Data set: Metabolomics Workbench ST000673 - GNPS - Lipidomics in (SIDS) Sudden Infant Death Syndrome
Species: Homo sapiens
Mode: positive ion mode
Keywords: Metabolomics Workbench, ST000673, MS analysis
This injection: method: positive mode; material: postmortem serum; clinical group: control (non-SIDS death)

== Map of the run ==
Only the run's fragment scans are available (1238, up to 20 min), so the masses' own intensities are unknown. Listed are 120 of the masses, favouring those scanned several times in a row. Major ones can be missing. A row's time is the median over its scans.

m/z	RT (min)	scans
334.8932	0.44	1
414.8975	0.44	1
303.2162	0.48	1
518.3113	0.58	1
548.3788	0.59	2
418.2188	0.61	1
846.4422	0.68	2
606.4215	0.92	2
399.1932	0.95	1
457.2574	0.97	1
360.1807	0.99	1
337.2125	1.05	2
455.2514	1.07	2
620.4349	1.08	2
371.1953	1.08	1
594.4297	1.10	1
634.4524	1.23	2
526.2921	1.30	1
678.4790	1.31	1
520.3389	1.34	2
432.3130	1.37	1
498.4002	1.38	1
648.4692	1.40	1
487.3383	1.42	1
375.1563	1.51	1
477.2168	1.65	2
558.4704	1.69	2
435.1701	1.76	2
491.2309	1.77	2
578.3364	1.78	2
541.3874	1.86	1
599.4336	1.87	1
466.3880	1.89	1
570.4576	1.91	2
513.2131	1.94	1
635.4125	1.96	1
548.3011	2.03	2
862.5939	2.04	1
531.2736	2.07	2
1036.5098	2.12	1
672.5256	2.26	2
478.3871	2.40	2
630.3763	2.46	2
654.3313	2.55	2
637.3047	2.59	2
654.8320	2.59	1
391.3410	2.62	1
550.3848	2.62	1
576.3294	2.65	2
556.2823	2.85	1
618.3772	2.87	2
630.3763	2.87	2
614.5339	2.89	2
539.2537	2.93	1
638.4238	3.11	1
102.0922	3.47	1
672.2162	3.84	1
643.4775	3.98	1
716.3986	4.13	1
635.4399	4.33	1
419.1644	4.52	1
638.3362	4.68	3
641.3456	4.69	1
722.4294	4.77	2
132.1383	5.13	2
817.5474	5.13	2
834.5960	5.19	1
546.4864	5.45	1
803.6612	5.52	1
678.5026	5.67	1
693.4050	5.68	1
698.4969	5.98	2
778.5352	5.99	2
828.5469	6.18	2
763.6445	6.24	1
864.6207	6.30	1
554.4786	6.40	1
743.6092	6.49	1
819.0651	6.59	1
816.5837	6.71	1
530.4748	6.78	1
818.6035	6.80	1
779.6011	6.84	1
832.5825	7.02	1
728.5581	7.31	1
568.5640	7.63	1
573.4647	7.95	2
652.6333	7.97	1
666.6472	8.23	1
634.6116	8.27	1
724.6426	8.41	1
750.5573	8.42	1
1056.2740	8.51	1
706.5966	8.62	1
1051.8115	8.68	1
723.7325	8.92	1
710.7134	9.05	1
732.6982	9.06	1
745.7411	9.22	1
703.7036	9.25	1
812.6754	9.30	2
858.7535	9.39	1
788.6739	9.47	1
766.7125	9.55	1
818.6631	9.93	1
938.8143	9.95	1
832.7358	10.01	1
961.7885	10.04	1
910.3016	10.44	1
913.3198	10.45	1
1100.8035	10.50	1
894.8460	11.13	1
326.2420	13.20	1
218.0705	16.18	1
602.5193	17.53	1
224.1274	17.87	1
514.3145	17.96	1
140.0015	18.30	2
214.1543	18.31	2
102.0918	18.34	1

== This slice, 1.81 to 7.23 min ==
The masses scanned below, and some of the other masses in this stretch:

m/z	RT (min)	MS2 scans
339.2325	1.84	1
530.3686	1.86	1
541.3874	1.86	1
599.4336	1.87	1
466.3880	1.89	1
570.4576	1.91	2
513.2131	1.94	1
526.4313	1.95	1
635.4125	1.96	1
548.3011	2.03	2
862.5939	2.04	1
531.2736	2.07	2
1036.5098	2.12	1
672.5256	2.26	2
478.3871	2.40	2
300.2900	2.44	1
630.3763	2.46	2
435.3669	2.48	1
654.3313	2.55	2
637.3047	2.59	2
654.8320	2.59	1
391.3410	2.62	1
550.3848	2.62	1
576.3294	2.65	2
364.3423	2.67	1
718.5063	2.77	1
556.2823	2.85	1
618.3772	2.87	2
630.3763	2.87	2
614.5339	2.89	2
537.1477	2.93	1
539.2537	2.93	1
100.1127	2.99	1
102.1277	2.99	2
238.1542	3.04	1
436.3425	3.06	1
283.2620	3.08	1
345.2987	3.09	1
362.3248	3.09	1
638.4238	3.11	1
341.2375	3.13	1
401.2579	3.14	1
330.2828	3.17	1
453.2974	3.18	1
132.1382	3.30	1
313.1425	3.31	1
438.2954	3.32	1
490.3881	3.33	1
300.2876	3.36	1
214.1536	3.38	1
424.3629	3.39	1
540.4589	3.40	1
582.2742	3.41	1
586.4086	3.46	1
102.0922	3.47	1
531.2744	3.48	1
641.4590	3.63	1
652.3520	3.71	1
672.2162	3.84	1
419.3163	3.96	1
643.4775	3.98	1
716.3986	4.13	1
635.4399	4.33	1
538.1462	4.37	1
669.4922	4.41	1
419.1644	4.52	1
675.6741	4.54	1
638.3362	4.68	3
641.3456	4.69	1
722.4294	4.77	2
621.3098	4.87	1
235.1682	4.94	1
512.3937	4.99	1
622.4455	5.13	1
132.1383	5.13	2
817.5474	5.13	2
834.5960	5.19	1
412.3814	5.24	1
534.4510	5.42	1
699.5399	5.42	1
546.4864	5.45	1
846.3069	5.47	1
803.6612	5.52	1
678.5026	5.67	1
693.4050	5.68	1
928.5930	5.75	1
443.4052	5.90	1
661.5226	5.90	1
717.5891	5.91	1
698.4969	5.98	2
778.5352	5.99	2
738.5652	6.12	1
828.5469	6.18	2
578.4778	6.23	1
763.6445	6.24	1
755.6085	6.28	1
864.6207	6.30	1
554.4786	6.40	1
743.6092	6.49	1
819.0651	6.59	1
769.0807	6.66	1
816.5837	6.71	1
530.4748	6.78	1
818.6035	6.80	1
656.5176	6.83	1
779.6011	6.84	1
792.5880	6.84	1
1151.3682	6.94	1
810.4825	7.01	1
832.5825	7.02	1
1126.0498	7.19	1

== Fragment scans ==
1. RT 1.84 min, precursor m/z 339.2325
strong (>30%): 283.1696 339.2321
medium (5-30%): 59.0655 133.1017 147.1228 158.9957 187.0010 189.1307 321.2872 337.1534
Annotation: Mass differences fit C4H8 to 283.1696. Small ions: 133.1017 C10H13+.

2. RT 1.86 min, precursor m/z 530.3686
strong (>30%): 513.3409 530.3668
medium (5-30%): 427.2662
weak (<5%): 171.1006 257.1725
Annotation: C28H52NO8+; most likely C28H48O8 as [M+NH4]+. No structure assigned. (p = 0.84).
Fragment ions: m/z 427.2662 C23H39O7+; m/z 513.3409 C28H49O8+ (NH3 lost); m/z 530.3668 C28H52NO8+ (precursor)
Chance of each structure for C28H48O8 [M+NH4]+: CC1(C)COC(=O)CCCCCCCC(=O)OCC(C)(C)COC(=O)CCCCCCCC(=O)OC1 (in silico), p=14%; none of these, p=86%

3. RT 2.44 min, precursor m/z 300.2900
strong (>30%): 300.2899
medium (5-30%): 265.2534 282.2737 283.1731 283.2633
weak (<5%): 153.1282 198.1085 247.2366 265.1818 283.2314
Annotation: Ion formula probably C18H38NO2+.

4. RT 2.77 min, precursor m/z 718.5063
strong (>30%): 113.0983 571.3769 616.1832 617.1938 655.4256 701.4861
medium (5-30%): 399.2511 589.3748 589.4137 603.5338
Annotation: Ion formula probably C36H73NNaO11+. Another ion of the same compound would help confirm this.

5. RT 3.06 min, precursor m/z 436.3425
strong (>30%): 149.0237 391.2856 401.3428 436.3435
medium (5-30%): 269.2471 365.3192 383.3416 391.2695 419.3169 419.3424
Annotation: Ion formula probably C26H46NO4+. (p = 0.84). Likely class: Benzene and substituted derivatives.
Fragment ions: m/z 149.0237 C8H5O3+; m/z 269.2471 C17H33O2+; m/z 391.2856 C24H39O4+ (C2H7N lost); m/z 419.3169 C26H43O4+ (NH3 lost); m/z 436.3435 C26H46NO4+ (precursor)
Chance of each structure for C26H42O4 [M+NH4]+: Diisononyl phthalate, CC(C)CCCCCCOC(=O)c1ccccc1C(=O)OCCCCCCC(C)C, p=28%; Dinonyl phthalate, CCCCCCCCCOC(=O)c1ccccc1C(=O)OCCCCCCCCC, p=6%; 2-(11-methylheptadecoxycarbonyl)benzoic acid, CCCCCCC(C)CCCCCCCCCCOC(=O)c1ccccc1C(=O)O, p=5%; Octyl decyl phthalate, CCCCCCCCCCOC(=O)c1ccccc1C(=O)OCCCCCCCC, p=4%; 2-octadecoxycarbonylbenzoic acid, CCCCCCCCCCCCCCCCCCOC(=O)c1ccccc1C(=O)O, p=4%; none of these, p=53%

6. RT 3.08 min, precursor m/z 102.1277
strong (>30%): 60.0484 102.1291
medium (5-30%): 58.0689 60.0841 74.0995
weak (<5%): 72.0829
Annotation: Ion formula probably C6H16N+.

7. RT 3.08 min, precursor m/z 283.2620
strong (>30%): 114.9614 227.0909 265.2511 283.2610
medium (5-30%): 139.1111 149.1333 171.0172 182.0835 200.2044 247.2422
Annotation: C18H35O2+; most likely C18H34O2 as [M+H]+. No structure assigned.

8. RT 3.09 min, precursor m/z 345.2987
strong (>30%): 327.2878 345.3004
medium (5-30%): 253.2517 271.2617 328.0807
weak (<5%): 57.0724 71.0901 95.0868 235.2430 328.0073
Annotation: C20H41O4+; most likely C20H40O4 as [M+H]+. No structure assigned. A better scan would help confirm this. (p = 0.82).
Fragment ions: m/z 253.2517 C17H33O+ (C3H8O3 lost); m/z 271.2617 C17H35O2+ (C3H6O2 lost); m/z 327.2878 C20H39O3+ (H2O lost); m/z 345.3004 C20H41O4+ (precursor)

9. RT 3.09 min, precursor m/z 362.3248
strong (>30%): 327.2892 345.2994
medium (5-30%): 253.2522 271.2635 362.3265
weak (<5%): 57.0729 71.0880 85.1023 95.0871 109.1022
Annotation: Elutes with scan 8, and together they fit one molecule, C20H40O4, as [M+H]+ there and [M+NH4]+ here. Likely the lipid MG 17:0 (C20H40O4, [M+NH4]+). (p = 0.83).
Fragment ions: m/z 253.2522 C17H33O+; m/z 271.2635 C17H35O2+ (C3H9NO2 lost); m/z 327.2892 C20H39O3+ (H2O + NH3 lost); m/z 345.2994 C20H41O4+ (NH3 lost); m/z 362.3265 C20H44NO4+ (precursor)

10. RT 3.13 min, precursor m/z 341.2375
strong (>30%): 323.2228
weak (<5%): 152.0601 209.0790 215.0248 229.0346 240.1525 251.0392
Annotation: Likely calcium adduct ion: CaC18H37O3+. (p = 0.53)

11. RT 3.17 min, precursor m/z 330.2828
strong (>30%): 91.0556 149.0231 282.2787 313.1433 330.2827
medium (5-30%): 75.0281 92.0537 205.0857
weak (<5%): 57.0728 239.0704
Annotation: C19H40NOS+; most likely C19H39NOS as [M+H]+. No structure assigned.

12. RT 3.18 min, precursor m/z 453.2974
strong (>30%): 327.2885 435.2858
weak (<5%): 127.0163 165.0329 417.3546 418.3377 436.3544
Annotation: C22H46O7P+; most likely C22H45O7P as [M+H]+. No structure assigned. (p = 0.83).
Fragment ions: m/z 327.2885 C20H39O3+; m/z 435.2858 C22H44O6P+ (H2O lost)
Chance of each structure for C22H45O7P [M+H]+: CCCCCCCCCCCCCCCCC(=O)OCC(O)COP(=O)(OC)OC (in silico), p=15%; none of these, p=85%

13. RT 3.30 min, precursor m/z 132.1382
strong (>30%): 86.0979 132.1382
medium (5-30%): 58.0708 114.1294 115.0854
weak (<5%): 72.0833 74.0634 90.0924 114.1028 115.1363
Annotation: Ion formula probably C7H18NO+. This spectrum alone may not be enough to confirm it.

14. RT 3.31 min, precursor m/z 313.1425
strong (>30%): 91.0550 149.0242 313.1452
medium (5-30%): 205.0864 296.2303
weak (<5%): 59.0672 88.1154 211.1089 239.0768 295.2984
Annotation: Likely Benzyl butyl phthalate, CCCCOC(=O)c1ccccc1C(=O)OCc1ccccc1 or a close isomer (C19H20O4, [M+H]+). (p = 0.80). Likely class: Benzene and substituted derivatives.
Fragment ions: m/z 91.0550 C7H7+; m/z 149.0242 C8H5O3+; m/z 205.0864 C12H13O3+; m/z 313.1452 C19H21O4+ (precursor)
Chance of each structure for C19H20O4 [M+H]+: Benzyl butyl phthalate, CCCCOC(=O)c1ccccc1C(=O)OCc1ccccc1, p=44%; none of these, p=56%

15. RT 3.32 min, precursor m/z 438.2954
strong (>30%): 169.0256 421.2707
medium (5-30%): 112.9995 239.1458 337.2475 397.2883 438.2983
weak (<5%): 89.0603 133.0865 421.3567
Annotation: Candidate ion formulas, none certain: C21H45NO6P+ 0.32. Mass differences fit NH3 to 421.2707.

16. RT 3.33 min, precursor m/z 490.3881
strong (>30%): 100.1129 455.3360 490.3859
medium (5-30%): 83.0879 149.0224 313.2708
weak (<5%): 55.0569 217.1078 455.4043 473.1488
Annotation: C30H52NO4+; most likely C30H51NO4 as [M+H]+. No structure assigned. A better scan would help confirm this. (p = 0.77).
Fragment ions: m/z 100.1129 C6H14N+; m/z 149.0224 C8H5O3+; m/z 490.3859 C30H52NO4+ (precursor)

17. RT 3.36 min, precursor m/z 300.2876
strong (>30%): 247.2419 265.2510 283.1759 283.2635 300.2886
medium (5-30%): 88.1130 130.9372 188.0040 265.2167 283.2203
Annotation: The ion is C18H38NO2+. A better scan would help confirm this.

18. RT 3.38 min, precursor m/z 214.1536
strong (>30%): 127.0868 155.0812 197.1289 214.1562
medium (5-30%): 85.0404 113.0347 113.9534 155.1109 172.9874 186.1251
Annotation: Ion formula probably C10H20N3O2+. (p = 0.74).
Fragment ions: m/z 85.0404 C3H5N2O+; m/z 113.0347 C4H5N2O2+; m/z 127.0868 C6H11N2O+ (C4H9NO lost); m/z 155.0812 C7H11N2O2+ (C3H9N lost); m/z 197.1289 C10H17N2O2+ (NH3 lost); m/z 214.1562 C10H20N3O2+ (precursor)

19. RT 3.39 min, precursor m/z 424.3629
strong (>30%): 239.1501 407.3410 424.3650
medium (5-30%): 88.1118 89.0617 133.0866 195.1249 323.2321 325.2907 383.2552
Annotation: Tentatively Laureth-5, CCCCCCCCCCCCOCCOCCOCCOCCOCCO or a related isomer (C22H46O6, [M+NH4]+). (p = 0.65). Likely class: Organooxygen compounds. A better scan would help confirm this.
Fragment ions: m/z 239.1501 C10H23O6+; m/z 424.3650 C22H50NO6+ (precursor)

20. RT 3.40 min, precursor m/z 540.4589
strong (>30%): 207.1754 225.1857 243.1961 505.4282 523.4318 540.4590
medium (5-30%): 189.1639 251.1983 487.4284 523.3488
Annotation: Candidate ion formulas, none certain: C30H63NNaO5+ 0.08. Mass differences fit NH3 to 523.4318.

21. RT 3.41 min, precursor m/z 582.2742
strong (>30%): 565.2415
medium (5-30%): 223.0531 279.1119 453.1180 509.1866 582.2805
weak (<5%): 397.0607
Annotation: Ion formula probably C29H46NO7P2+.

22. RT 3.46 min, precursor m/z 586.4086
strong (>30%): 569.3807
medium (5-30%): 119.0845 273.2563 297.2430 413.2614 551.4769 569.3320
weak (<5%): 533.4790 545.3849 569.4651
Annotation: Candidate ion formulas, none certain: C35H56NO6+ 0.80. Top candidate: [M+NH4]+ of C35H52O6. Under C35H56NO6+: assigned ions: 569.3807 C35H53O6+, 545.3849 C33H53O6+, 297.2430 C18H33O3+, 273.2563 C20H33+, 119.0845 C9H11+. Mass differences fit NH3 to 569.3807.

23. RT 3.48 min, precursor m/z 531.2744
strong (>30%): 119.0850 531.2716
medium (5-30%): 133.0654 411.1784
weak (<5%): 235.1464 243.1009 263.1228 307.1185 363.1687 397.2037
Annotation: Ion formula probably C33H39O6+. Another ion of the same compound would help confirm this. (p = 0.64).
Fragment ions: m/z 119.0850 C9H11+; m/z 133.0654 C9H9O+; m/z 243.1009 C15H15O3+; m/z 307.1185 C16H19O6+; m/z 411.1784 C24H27O6+; m/z 531.2716 C33H39O6+ (precursor)

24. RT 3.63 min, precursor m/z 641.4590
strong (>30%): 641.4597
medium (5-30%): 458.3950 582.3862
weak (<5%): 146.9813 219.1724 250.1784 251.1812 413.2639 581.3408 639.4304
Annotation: Tentatively the lipid SM 28:1;O2 (C33H67N2O6P, [M+Na]+). A better scan would help confirm this. (p = 0.64).
Fragment ions: m/z 250.1784 C13H25NNaO2+; m/z 458.3950 C28H53NNaO2+; m/z 582.3862 C30H58NNaO6P+ (C3H9N lost); m/z 641.4597 C33H67N2NaO6P+ (precursor)

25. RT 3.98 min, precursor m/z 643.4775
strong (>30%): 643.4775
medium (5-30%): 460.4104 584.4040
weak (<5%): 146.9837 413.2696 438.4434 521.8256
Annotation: C33H69N2NaO6P+; most likely C33H69N2O6P as [M+Na]+. No structure assigned. (p = 0.81).
Fragment ions: m/z 146.9837 C4H4O4P+; m/z 460.4104 C28H55NNaO2+; m/z 584.4040 C30H60NNaO6P+ (C3H9N lost); m/z 643.4775 C33H69N2NaO6P+ (precursor)
Chance of each structure for C33H69N2O6P [M+Na]+: CCCCCCCCCCCCCOC(CNC(=O)CCCCCCCCCCC)COP(=O)([O-])OCC[N+](C)(C)C, p=14%; CCCCCCCCCCCCCCCCCC(=O)NCC(COP(=O)([O-])OCC[N+](C)(C)C)OCCCCCCC, p=10%; CCCCCCCCCCCCCCCCCOC(CNC(=O)CCCCCCC)COP(=O)([O-])OCC[N+](C)(C)C, p=8%; CCCCCCCCCCCCCC(=O)NCC(COP(=O)([O-])OCC[N+](C)(C)C)OCCCCCCCCCCC, p=6%; none of these, p=62%

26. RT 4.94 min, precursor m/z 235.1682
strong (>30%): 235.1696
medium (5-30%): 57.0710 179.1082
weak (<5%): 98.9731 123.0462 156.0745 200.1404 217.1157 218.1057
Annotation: Ion formula probably C15H23O2+. This spectrum alone may not be enough to confirm it.

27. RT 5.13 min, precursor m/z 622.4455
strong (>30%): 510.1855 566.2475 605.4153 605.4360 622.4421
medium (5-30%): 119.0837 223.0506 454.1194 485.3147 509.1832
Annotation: Ion formula probably C30H65NNaO10+. Another ion of the same compound would help confirm this.

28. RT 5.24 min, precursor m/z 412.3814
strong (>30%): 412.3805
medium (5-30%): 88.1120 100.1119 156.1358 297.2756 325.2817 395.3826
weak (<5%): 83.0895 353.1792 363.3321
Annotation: Small ions: 100.1119 C6H14N+, 88.1120 C5H14N+.

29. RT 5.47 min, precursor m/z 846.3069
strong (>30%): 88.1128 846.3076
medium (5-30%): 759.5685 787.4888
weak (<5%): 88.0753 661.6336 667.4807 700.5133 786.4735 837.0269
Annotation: Small ions: 88.1128 C5H14N+, 88.0753 C4H10NO+.

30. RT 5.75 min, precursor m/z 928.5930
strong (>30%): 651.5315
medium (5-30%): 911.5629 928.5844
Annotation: Tentatively the lipid PI 40:6 (C49H83O13P, [M+NH4]+). (p = 0.58).
Fragment ions: m/z 911.5629 C49H84O13P+ (NH3 lost); m/z 928.5844 C49H87NO13P+ (precursor)

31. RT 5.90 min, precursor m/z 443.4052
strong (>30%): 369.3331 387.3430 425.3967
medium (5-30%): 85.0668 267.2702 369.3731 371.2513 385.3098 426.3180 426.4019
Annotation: Mass differences fit H2O to 425.3967, C4H8 to 387.3430.

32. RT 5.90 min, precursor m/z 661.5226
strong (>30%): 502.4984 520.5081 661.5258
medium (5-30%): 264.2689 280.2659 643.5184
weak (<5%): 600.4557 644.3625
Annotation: Likely the lipid PE-Cer 34:1;O2 (C36H73N2O6P, [M+H]+). (p = 0.73).
Fragment ions: m/z 264.2689 C18H34N+; m/z 502.4984 C34H64NO+; m/z 520.5081 C34H66NO2+; m/z 643.5184 C36H72N2O5P+ (H2O lost); m/z 661.5258 C36H74N2O6P+ (precursor)

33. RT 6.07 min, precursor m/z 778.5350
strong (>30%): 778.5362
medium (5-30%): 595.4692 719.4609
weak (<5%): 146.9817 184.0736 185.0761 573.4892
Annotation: Ion formula probably C42H78NNaO8P+. (p = 0.51).
Fragment ions: m/z 146.9817 C2H5NaO4P+; m/z 573.4892 C37H65O4+; m/z 719.4609 C39H69NaO8P+ (C3H9N lost); m/z 778.5362 C42H78NNaO8P+ (precursor)

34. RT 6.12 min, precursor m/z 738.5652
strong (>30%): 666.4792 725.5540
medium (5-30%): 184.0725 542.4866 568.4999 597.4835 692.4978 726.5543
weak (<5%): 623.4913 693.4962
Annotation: Candidate ion formulas, none certain: C39H81NO9P+ 0.12.

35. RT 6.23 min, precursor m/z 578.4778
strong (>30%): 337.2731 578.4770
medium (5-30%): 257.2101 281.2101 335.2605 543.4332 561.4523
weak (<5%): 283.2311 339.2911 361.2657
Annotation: C35H64NO5+; most likely C35H60O5 as [M+NH4]+. No structure assigned. (p = 0.86). Likely class: Glycerolipids.
Fragment ions: m/z 257.2101 C15H29O3+; m/z 281.2101 C17H29O3+; m/z 337.2731 C21H37O3+; m/z 339.2911 C21H39O3+; m/z 561.4523 C35H61O5+ (NH3 lost); m/z 578.4770 C35H64NO5+ (precursor)

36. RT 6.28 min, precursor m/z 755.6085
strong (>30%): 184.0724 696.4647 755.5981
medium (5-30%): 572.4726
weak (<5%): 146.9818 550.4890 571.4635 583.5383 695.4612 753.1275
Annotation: C43H84N2O6P+; most likely C43H83N2O6P as [M+H]+. No structure assigned.

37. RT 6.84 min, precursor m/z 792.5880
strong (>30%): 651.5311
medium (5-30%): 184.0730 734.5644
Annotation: Tentatively the lipid PC O-38:6 (C46H82NO7P, [M+H]+). This spectrum alone may not be enough to confirm it. (p = 0.54).
Fragment ions: m/z 184.0730 C5H15NO4P+; m/z 734.5644 C44H79O6P+•

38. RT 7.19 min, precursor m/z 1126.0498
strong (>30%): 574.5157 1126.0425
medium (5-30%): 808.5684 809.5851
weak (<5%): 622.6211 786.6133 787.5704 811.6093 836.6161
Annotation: Ion formula probably C70H138N2NaO6+. Another ion of the same compound would help confirm this. Some main peaks are unassigned, so the spectrum may be mixed.

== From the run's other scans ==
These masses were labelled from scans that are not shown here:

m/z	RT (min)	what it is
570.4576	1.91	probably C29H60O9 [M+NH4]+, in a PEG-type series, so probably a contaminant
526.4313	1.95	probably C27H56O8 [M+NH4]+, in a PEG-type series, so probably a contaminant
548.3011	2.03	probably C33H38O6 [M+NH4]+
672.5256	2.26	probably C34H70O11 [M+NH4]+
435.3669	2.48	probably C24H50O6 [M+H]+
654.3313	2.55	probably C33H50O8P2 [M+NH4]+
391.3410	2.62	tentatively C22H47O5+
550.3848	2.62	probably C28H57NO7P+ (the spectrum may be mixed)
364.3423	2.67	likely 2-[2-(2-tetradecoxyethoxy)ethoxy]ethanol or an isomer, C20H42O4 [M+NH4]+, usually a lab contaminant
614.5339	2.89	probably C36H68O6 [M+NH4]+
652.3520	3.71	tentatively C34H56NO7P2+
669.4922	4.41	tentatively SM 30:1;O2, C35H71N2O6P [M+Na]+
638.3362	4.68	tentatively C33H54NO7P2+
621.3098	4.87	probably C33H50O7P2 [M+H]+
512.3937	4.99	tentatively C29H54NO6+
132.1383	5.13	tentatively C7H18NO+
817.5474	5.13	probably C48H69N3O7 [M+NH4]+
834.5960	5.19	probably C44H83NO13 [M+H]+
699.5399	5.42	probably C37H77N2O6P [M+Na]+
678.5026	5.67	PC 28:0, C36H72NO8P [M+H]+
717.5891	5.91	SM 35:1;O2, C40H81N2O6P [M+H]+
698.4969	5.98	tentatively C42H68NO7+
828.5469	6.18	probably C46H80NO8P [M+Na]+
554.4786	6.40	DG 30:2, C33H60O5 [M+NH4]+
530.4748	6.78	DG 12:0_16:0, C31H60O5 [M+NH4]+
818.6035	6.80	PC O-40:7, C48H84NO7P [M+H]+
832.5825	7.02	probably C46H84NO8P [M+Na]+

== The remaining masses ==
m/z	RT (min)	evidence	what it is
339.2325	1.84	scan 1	unknown
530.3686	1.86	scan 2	probably C28H48O8 [M+NH4]+
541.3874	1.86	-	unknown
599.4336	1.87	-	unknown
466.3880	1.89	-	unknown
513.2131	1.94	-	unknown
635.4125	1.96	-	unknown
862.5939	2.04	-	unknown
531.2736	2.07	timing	probably [M+H]+ of the molecule that gives 548.3011 (C33H38O6)
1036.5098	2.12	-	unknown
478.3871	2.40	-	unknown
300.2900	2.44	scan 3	tentatively C18H38NO2+
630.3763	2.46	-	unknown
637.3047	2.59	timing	probably [M+H]+ of the molecule that gives 654.3313 (C33H50O8P2)
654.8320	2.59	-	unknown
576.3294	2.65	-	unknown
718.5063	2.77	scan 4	tentatively C36H73NNaO11+
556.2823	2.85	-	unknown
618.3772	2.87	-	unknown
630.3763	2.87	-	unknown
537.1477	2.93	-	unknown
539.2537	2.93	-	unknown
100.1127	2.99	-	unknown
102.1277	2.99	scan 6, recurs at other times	tentatively C6H16N+ (perhaps background, or a peak's tail)
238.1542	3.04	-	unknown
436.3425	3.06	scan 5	tentatively C26H46NO4+
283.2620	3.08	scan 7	probably C18H34O2 [M+H]+
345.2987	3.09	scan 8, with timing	probably [M+H]+ of the molecule that gives 362.3248 (likely MG 17:0)
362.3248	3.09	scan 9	likely MG 17:0, C20H40O4 [M+NH4]+
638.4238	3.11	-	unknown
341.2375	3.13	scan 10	probably a calcium adduct ion
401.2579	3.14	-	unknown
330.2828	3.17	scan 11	probably C19H39NOS [M+H]+
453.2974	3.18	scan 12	probably C22H45O7P [M+H]+
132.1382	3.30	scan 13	tentatively C7H18NO+
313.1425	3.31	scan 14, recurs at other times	likely Benzyl butyl phthalate or an isomer, C19H20O4 [M+H]+, usually a lab contaminant (perhaps background, or a peak's tail)
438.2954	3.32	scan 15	unknown
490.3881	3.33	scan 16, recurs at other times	probably C30H51NO4 [M+H]+ (perhaps background, or a peak's tail)
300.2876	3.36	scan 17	probably C18H38NO2+
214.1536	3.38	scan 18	tentatively C10H20N3O2+
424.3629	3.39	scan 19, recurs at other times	tentatively Laureth-5 or an isomer, C22H46O6 [M+NH4]+, usually a lab contaminant (perhaps background, or a peak's tail)
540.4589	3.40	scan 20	unknown
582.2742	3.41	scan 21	tentatively C29H46NO7P2+
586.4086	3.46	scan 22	unknown
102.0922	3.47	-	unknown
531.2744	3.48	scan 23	tentatively C33H39O6+
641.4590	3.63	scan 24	tentatively SM 28:1;O2, C33H67N2O6P [M+Na]+
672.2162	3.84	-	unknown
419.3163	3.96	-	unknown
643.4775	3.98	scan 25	probably C33H69N2O6P [M+Na]+
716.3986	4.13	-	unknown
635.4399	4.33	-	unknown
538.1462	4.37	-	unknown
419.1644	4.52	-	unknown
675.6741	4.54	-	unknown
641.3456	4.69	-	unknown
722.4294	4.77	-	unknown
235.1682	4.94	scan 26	tentatively C15H23O2+
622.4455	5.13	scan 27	tentatively C30H65NNaO10+
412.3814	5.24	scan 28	unknown
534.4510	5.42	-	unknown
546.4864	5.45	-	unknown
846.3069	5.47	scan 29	unknown
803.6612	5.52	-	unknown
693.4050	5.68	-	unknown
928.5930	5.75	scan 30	tentatively PI 40:6, C49H83O13P [M+NH4]+
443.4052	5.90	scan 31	unknown
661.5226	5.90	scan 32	likely PE-Cer 34:1;O2, C36H73N2O6P [M+H]+
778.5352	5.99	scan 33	tentatively C42H78NNaO8P+
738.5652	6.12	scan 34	unknown
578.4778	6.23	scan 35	probably C35H60O5 [M+NH4]+
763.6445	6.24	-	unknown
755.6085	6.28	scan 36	probably C43H83N2O6P [M+H]+
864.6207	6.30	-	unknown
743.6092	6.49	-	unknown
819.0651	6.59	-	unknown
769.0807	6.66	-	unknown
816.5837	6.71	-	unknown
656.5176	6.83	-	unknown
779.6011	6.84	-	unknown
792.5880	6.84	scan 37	tentatively PC O-38:6, C46H82NO7P [M+H]+
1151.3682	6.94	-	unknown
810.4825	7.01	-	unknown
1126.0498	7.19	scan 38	tentatively C70H138N2NaO6+ (the spectrum may be mixed)

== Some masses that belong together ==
- At 2.03 min, 2 masses probably come from one molecule, C33H38O6: 548.3011 [M+NH4]+ and 531.2736 [M+H]+.
- At 2.55 min, 2 masses probably come from one molecule, C33H50O8P2: 654.3313 [M+NH4]+ and 637.3047 [M+H]+.
- At 3.09 min, 2 masses probably come from one molecule, likely MG 17:0 (C20H40O4): 362.3248 [M+NH4]+ and 345.2987 [M+H]+.